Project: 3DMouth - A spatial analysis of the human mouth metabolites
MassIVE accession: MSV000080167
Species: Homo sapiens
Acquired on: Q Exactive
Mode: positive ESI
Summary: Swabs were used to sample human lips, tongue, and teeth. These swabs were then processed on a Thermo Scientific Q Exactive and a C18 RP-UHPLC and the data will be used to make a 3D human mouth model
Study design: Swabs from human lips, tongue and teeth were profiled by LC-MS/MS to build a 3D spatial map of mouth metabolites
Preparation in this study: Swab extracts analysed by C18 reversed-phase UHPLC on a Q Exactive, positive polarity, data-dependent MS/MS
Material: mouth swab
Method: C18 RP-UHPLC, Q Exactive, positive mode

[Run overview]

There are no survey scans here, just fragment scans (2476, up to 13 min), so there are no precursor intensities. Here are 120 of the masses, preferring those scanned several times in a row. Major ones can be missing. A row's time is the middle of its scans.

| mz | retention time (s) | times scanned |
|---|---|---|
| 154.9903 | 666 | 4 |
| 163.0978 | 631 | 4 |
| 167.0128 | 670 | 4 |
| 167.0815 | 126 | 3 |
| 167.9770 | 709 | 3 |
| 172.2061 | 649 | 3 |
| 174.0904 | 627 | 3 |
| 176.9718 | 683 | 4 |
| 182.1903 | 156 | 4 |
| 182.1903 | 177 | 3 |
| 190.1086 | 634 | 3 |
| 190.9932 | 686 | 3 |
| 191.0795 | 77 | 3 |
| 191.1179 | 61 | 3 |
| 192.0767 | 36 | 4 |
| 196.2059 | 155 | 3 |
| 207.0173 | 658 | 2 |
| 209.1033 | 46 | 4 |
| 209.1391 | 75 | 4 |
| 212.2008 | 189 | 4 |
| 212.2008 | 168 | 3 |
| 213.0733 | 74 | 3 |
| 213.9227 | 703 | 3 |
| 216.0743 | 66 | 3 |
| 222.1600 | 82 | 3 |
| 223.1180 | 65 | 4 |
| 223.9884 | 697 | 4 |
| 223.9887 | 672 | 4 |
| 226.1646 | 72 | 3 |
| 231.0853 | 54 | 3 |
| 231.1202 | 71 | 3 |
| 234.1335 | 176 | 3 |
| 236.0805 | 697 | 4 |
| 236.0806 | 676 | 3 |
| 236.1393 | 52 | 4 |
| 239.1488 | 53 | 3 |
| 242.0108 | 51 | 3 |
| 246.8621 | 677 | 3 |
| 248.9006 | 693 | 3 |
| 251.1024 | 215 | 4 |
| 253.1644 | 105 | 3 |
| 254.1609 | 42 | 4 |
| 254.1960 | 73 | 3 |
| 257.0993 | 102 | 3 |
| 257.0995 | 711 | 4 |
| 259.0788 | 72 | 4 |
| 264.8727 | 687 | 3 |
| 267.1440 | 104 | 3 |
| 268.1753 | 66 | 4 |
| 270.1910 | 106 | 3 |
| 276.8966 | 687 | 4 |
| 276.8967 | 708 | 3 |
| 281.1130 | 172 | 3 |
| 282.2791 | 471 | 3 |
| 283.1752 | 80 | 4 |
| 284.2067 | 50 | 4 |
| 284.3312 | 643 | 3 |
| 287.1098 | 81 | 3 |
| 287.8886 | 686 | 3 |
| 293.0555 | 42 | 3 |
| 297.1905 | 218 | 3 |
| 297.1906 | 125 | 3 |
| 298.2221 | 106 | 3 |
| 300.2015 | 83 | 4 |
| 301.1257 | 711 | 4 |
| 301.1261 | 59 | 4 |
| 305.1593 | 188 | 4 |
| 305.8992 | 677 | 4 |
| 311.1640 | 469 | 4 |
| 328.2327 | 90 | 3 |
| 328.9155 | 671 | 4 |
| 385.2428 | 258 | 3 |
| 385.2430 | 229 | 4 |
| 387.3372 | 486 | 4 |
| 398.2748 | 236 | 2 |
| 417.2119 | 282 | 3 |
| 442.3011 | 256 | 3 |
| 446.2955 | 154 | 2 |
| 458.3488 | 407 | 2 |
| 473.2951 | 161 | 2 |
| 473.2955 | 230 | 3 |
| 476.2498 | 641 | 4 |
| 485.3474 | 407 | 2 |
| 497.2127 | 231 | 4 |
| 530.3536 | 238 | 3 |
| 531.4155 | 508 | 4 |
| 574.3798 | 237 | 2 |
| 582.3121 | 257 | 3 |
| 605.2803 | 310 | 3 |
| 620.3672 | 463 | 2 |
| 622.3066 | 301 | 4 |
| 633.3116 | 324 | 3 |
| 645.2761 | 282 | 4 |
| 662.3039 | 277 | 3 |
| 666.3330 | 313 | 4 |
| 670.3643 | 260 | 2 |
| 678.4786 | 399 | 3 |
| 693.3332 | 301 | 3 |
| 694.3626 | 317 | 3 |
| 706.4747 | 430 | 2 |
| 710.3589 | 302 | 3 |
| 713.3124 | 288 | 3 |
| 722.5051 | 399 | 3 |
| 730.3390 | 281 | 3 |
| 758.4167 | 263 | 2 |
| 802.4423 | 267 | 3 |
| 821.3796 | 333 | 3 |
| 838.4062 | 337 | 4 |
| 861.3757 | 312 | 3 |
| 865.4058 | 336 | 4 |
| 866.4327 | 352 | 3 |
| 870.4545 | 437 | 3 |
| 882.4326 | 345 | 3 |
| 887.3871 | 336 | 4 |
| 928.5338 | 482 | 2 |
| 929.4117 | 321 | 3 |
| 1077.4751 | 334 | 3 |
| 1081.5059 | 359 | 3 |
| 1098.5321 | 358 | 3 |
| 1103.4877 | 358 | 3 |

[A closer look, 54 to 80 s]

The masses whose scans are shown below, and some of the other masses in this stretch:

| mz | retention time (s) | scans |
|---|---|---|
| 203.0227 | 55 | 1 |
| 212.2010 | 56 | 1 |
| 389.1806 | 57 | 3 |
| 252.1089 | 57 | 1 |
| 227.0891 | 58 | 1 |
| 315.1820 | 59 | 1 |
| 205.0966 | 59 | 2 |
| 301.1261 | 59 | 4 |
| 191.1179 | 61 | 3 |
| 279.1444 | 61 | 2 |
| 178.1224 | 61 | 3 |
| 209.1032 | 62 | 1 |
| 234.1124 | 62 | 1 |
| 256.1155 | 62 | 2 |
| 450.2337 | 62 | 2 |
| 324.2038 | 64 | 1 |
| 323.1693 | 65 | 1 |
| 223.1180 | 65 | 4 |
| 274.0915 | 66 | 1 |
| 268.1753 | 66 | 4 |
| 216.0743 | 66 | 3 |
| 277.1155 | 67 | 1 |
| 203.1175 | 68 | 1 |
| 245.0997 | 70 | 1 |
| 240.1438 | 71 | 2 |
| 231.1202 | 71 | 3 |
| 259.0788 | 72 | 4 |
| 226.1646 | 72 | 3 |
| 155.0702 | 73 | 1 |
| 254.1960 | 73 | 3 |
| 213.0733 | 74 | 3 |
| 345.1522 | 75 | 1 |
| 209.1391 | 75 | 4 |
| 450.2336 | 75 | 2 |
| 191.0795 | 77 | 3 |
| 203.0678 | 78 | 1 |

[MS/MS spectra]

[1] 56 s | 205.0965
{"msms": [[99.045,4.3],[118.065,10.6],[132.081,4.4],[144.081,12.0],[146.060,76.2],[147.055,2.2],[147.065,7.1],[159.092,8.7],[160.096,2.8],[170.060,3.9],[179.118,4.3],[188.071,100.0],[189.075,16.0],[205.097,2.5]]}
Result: C11H12N2O2, seen as [M+H]+. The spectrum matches Tryptophan, c1cccc2c(CC(N)C(=O)O)c[nH]c12 (MSI level 2). Ambiguous: O=C(O)CNCc1c[nH]c2ccccc12 fits too. (Indoles and derivatives).
Annotated peaks: 118.065 = C8H8N+ (loss of C3H5NO2) | 132.081 = C9H10N+ (loss of C2H3NO2) | 144.081 = C10H10N+ (loss of CH3NO2) | 146.060 = C9H8NO+ (loss of C2H5NO) | 159.092 = C10H11N2+ (loss of CH2O2) | 170.060 = C11H8NO+ (loss of H2O + NH3) | 188.071 = C11H10NO2+ (loss of NH3) | 205.097 = precursor

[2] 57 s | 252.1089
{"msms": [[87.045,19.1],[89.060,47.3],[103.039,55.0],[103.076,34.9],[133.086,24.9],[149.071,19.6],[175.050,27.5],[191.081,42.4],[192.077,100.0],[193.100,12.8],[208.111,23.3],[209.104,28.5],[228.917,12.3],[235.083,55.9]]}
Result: C10H14N5O3+; most likely C10H13N5O3 as [M+H]+. No structure assigned.
Annotated peaks: 87.045 = C4H7O2+ | 89.060 = C4H9O2+ | 103.039 = C4H7O3+ | 103.076 = C5H11O2+ | 149.071 = C8H9N2O+ | 175.050 = C9H7N2O2+ (loss of CH7N3O) | 192.077 = C9H10N3O2+ (loss of CH4N2O) | 209.104 = C9H13N4O2+ (loss of HNCO) | 235.083 = C10H11N4O3+ (loss of NH3)

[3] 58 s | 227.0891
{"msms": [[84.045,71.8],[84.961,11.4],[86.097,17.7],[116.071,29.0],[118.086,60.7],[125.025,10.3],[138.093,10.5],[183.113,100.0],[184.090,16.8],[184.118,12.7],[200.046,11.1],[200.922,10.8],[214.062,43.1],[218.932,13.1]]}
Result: Likely inorganic or metal-containing ion. This scan alone may not settle the call.

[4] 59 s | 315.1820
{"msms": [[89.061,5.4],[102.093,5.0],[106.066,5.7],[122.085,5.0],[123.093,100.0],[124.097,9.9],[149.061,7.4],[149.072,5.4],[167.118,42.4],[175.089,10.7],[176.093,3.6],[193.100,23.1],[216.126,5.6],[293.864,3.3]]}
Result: Fragments with one fitting formula: 106.066 C7H8N+, 102.093 C5H12NO+, 89.061 C4H9O2+.

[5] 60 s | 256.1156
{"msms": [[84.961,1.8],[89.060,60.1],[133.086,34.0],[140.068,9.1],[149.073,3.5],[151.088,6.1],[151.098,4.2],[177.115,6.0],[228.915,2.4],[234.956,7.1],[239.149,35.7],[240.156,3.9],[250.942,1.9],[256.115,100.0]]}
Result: C10H19NNaO5+; most likely C10H19NO5 as [M+Na]+. No structure assigned. This scan alone may not settle the call.
Annotated peaks: 89.060 = C4H9O2+ | 140.068 = C5H11NNaO2+ | 256.115 = precursor

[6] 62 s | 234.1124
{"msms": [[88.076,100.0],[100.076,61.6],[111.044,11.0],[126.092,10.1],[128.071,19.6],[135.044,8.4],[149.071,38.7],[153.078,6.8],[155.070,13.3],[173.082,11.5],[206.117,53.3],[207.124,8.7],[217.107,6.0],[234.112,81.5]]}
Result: Tentative composition C13H16NO3+.
Annotated peaks: 88.076 = C4H10NO+ | 100.076 = C5H10NO+ | 111.044 = C6H7O2+ | 126.092 = C7H12NO+ | 128.071 = C6H10NO2+ | 135.044 = C8H7O2+ (loss of C5H9NO) | 206.117 = C12H16NO2+ (loss of CO) | 234.112 = precursor

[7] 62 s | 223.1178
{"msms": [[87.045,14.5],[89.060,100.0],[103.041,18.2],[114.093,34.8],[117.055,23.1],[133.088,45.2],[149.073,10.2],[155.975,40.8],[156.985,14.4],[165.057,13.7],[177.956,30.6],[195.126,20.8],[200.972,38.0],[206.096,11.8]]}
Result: Tentatively 2-[2-[2-(2-hydroxyethoxy)ethoxy]ethoxy]ethyl formate, O=COCCOCCOCCOCCO or a related isomer (C9H18O6, [M+H]+). Much of the strong signal is not assigned to this ion.

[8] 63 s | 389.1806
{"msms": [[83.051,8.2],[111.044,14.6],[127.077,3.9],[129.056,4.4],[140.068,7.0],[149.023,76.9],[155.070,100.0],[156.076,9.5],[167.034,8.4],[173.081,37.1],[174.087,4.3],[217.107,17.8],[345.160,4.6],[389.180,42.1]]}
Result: Tentatively 1,4,7,14,17-pentaoxacyclotricosane-8,13,18,23-tetrone, O=C1CCCCC(=O)OCCOC(=O)CCCCC(=O)OCCOCCO1 (C18H28O9, [M+H]+).
Annotated peaks: 83.051 = C5H7O+ | 111.044 = C6H7O2+ | 149.023 = C8H5O3+ | 167.034 = C8H7O4+ | 173.081 = C8H13O4+ | 217.107 = C10H17O5+ | 389.180 = precursor
Candidates for C18H28O9 [M+H]+, with the chance of each: 1,4,7,14,17-pentaoxacyclotricosane-8,13,18,23-tetrone, O=C1CCCCC(=O)OCCOC(=O)CCCCC(=O)OCCOCCO1, p=65% | none of these, p=35%

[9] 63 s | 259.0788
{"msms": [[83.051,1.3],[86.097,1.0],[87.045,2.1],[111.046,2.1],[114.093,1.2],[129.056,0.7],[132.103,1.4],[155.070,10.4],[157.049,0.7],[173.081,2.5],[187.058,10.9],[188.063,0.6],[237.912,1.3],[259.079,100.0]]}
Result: Tentative composition C9H16NaO7+. This ion alone may not settle the call.
Annotated peaks: 83.051 = C5H7O+ | 87.045 = C4H7O2+ | 111.046 = C6H7O2+ | 129.056 = C6H9O3+ | 173.081 = C8H13O4+ (loss of CH3NaO3) | 187.058 = C6H12NaO5+ (loss of C3H4O2) | 259.079 = precursor

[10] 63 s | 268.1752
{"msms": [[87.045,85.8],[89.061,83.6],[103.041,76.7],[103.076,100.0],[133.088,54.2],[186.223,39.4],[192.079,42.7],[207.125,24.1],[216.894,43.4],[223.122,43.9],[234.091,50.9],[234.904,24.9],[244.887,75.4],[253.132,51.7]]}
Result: Ion formula C11H26NO6+; adduct and structure open. Much of the strong signal is not assigned to this ion.

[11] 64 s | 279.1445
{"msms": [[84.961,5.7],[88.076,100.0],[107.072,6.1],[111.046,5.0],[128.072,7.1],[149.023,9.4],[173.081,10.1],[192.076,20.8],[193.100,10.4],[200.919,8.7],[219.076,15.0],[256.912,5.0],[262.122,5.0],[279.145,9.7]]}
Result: C13H19N4O3+; most likely C13H18N4O3 as [M+H]+. No structure assigned.
Annotated peaks: 88.076 = C4H10NO+ | 107.072 = C4H11O3+ | 149.023 = C8H5O3+ | 192.076 = C9H10N3O2+ (loss of C4H9NO) | 219.076 = C11H11N2O3+ (loss of C2H8N2) | 279.145 = precursor

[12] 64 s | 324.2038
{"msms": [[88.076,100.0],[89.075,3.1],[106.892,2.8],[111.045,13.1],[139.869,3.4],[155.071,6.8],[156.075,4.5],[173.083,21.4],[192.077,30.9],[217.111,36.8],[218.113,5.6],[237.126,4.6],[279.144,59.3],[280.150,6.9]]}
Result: Fragments with one fitting formula: 111.045 C6H7O2+, 88.076 C4H10NO+.

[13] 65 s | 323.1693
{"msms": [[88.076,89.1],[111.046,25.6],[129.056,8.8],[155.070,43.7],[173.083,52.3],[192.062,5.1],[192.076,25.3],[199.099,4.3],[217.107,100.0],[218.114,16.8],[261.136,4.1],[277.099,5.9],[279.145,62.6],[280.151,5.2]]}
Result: Ion formula C14H27O8+; adduct and structure open. This scan alone may not settle the call.

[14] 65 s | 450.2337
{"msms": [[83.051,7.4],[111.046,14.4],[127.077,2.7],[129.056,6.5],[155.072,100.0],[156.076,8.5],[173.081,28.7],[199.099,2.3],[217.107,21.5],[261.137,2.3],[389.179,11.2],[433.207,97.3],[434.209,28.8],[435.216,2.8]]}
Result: Ion formula C20H36NO10+; adduct and structure open. Likely class: Carboxylic acids and derivatives.
Annotated peaks: 83.051 = C5H7O+ | 129.056 = C6H9O3+ | 173.081 = C8H13O4+ | 217.107 = C10H17O5+ | 389.179 = C18H29O9+ (loss of C2H7NO) | 433.207 = C20H33O10+ (loss of NH3)

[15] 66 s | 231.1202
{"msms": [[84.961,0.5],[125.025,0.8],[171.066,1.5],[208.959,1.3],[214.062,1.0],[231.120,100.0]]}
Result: Tentative composition C9H20NaO5+.

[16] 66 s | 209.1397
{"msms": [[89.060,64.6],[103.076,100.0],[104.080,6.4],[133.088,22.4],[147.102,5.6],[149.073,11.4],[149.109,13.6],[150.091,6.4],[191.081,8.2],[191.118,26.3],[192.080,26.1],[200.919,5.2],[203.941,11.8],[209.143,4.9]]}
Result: [M+H]+ of C9H20O5, probably COCCOCCOCCOCCO. Likely class: Organooxygen compounds.
Annotated peaks: 89.060 = C4H9O2+ | 103.076 = C5H11O2+ | 147.102 = C7H15O3+ (loss of C2H6O2)
Candidates for C9H20O5 [M+H]+, with the chance of each: COCCOCCOCCOCCO, p=74% | none of these, p=26%

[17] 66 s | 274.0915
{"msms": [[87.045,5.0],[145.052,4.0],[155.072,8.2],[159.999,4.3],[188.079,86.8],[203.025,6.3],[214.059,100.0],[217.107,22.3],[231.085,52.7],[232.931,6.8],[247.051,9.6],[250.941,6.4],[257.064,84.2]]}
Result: Precursor loses NH3 to 257.064, HNCO to 231.085.

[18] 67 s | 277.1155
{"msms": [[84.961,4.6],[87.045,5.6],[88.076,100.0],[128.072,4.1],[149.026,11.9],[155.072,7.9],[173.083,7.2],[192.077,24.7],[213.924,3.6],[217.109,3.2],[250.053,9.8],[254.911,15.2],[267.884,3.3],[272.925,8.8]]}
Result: Fragments with one fitting formula: 88.076 C4H10NO+, 87.045 C4H7O2+.

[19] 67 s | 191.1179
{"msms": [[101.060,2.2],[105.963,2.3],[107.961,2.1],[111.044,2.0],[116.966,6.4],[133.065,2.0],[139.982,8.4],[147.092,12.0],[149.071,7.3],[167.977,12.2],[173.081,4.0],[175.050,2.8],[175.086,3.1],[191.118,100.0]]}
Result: Tentative composition C11H15N2O+. This scan alone may not settle the call.

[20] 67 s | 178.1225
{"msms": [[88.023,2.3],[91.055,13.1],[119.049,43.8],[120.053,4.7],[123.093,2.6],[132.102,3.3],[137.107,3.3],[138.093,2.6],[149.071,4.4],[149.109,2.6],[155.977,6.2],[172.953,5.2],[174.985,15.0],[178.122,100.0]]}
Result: Ion formula C11H16NO+; adduct and structure open.
Annotated peaks: 91.055 = C7H7+ (loss of C4H9NO) | 119.049 = C8H7O+ (loss of C3H9N) | 138.093 = C8H12NO+ (loss of C3H4) | 178.122 = precursor

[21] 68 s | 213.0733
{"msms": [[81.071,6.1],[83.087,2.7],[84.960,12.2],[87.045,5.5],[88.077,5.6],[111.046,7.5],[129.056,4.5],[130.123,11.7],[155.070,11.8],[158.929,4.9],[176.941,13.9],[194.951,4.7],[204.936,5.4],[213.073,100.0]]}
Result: Tentative composition C8H14NaO5+. This scan alone may not settle the call.

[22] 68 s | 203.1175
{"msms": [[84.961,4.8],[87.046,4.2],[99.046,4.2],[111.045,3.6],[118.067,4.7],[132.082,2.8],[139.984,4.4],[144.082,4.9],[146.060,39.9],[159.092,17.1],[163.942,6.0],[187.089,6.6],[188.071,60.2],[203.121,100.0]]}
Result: Fragments with one fitting formula: 159.092 C10H11N2+, 144.082 C10H10N+. Often a marker: 159.092 (tryptophan immonium); isomers are possible.

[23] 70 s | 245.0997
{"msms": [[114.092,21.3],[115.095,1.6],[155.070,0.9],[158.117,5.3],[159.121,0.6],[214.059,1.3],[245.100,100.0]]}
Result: Appears at about the same time as scan 7, and together they fit one molecule, C9H18O6, as [M+H]+ there and [M+Na]+ here. Going by this scan only: Tentative composition C10H14N4NaO2+. This scan alone may not settle the call.
Annotated peaks: 114.092 = C6H12NO+ | 214.059 = C9H9N3NaO2+ (loss of CH5N) | 245.100 = precursor

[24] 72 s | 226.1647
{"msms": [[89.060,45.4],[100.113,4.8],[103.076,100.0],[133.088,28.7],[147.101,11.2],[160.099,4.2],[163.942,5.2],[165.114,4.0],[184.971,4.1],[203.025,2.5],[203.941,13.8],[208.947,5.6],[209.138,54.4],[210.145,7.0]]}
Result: Elutes with scan 16, and together they fit one molecule, C9H20O5, as [M+H]+ there and [M+NH4]+ here. [M+NH4]+ of C9H20O5, probably COCCOCCOCCOCCO. Likely class: Organooxygen compounds.
Annotated peaks: 89.060 = C4H9O2+ | 103.076 = C5H11O2+ | 147.101 = C7H15O3+ | 209.138 = C9H21O5+ (loss of NH3)
Candidates for C9H20O5 [M+NH4]+, with the chance of each: COCCOCCOCCOCCO, p=81% | none of these, p=19%

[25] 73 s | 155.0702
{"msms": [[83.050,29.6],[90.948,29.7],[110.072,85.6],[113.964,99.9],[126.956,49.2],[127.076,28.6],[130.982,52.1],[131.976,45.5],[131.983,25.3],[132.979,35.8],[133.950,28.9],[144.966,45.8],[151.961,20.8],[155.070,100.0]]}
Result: Tentative composition C8H11O3+. This scan alone may not settle the call. Much of the strong signal is not assigned to this ion.

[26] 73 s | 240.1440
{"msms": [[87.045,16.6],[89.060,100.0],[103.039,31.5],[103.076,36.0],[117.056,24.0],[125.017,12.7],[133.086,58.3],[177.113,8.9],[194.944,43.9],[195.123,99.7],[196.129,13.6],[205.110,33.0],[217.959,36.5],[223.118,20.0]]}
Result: Tentatively 2-[2-[2-(2-hydroxyethoxy)ethoxy]ethoxy]ethyl formate, O=COCCOCCOCCOCCO (C9H18O6, [M+NH4]+).
Annotated peaks: 87.045 = C4H7O2+ | 89.060 = C4H9O2+ | 103.039 = C4H7O3+ | 103.076 = C5H11O2+ | 117.056 = C5H9O3+ | 177.113 = C8H17O4+ (loss of CH5NO2) | 195.123 = C8H19O5+ (loss of CH3NO) | 223.118 = C9H19O6+ (loss of NH3)
Candidates for C9H18O6 [M+NH4]+, with the chance of each: 2-[2-[2-(2-hydroxyethoxy)ethoxy]ethoxy]ethyl formate, O=COCCOCCOCCOCCO, p=52% | none of these, p=48%

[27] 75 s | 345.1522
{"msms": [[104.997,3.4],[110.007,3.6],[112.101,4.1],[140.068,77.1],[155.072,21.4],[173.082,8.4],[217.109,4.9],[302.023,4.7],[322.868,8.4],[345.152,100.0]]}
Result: Tentative composition C14H26NaO8+. This ion alone may not settle the call.

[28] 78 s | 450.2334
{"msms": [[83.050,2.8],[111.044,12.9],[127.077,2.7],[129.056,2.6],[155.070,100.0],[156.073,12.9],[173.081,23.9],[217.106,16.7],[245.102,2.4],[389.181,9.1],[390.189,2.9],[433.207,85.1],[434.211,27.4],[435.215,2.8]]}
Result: [M+NH4]+ of C20H32O10, probably 1,4,7,14,17,20-hexaoxacyclohexacosane-8,13,21,26-tetrone, O=C1CCCCC(=O)OCCOCCOC(=O)CCCCC(=O)OCCOCCO1.
Annotated peaks: 111.044 = C6H7O2+ | 173.081 = C8H13O4+ | 217.106 = C10H17O5+ | 389.181 = C18H29O9+ (loss of C2H7NO) | 433.207 = C20H33O10+ (loss of NH3)
Candidates for C20H32O10 [M+NH4]+, with the chance of each: 1,4,7,14,17,20-hexaoxacyclohexacosane-8,13,21,26-tetrone, O=C1CCCCC(=O)OCCOCCOC(=O)CCCCC(=O)OCCOCCO1, p=74% | none of these, p=26%

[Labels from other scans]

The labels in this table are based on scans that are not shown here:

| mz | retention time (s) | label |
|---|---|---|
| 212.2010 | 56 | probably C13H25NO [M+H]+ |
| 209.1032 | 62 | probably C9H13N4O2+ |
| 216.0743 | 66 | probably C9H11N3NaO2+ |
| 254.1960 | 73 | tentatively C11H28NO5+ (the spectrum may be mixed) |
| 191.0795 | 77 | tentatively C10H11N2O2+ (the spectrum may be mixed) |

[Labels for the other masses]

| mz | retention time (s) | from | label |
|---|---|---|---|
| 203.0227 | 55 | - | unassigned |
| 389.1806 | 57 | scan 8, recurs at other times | tentatively 1,4,7,14,17-pentaoxacyclotricosane-8,13,18,23-tetrone, C18H28O9 [M+H]+, usually a lab contaminant (perhaps background, or a peak's tail) |
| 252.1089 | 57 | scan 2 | probably C10H13N5O3 [M+H]+ |
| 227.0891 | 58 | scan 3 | probably an inorganic or metal-containing ion |
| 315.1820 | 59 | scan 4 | unassigned |
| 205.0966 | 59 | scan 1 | putatively Tryptophan or an isomer, C11H12N2O2 [M+H]+ |
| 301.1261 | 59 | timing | probably [M+Na]+ of the molecule that gives 279.1444 (C13H18N4O3) |
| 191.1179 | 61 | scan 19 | tentatively C11H15N2O+ |
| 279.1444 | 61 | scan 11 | probably C13H18N4O3 [M+H]+ |
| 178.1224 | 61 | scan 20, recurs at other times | C11H16NO+ (perhaps background, or a peak's tail) |
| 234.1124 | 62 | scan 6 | tentatively C13H16NO3+ |
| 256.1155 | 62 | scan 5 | probably C10H19NO5 [M+Na]+ |
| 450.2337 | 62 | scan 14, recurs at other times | C20H36NO10+ (perhaps background, or a peak's tail) |
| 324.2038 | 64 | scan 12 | unassigned |
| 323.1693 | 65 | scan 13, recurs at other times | probably C14H27O8+ (perhaps background, or a peak's tail) |
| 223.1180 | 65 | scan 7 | tentatively 2-[2-[2-(2-hydroxyethoxy)ethoxy]ethoxy]ethyl formate or an isomer, C9H18O6 [M+H]+ (the spectrum may be mixed), usually a lab contaminant |
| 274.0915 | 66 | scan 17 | unassigned |
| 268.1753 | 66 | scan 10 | probably C11H26NO6+ (the spectrum may be mixed) |
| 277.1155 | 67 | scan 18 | unassigned |
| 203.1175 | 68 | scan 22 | unassigned |
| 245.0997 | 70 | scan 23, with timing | tentatively C10H14N4NaO2+, though it may just be [M+Na]+ of the molecule that gives 223.1180 (C9H18O6), usually a lab contaminant |
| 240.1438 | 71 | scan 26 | tentatively 2-[2-[2-(2-hydroxyethoxy)ethoxy]ethoxy]ethyl formate, C9H18O6 [M+NH4]+, usually a lab contaminant |
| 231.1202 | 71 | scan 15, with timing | probably [M+Na]+ of the molecule that gives 209.1391 (likely COCCOCCOCCOCCO), usually a lab contaminant |
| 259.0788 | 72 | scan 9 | tentatively C9H16NaO7+ |
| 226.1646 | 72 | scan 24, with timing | probably [M+NH4]+ of the molecule that gives 209.1391 (likely COCCOCCOCCOCCO), usually a lab contaminant |
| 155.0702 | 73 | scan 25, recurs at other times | tentatively C8H11O3+ (the spectrum may be mixed) (perhaps background, or a peak's tail) |
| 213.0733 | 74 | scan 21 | tentatively C8H14NaO5+ |
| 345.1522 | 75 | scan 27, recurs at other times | tentatively C14H26NaO8+ (perhaps background, or a peak's tail) |
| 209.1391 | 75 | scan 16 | likely COCCOCCOCCOCCO, C9H20O5 [M+H]+, usually a lab contaminant |
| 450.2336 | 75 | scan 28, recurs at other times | likely 1,4,7,14,17,20-hexaoxacyclohexacosane-8,13,21,26-tetrone, C20H32O10 [M+NH4]+, usually a lab contaminant (perhaps background, or a peak's tail) |
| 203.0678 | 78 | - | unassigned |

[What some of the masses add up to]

- At 61 s, 2 masses probably come from one molecule, C13H18N4O3: 279.1444 [M+H]+ and 301.1261 [M+Na]+.
- At 75 s, 3 masses probably come from one molecule, likely COCCOCCOCCOCCO (C9H20O5), usually a lab contaminant: 209.1391 [M+H]+, 231.1202 [M+Na]+ and 226.1646 [M+NH4]+.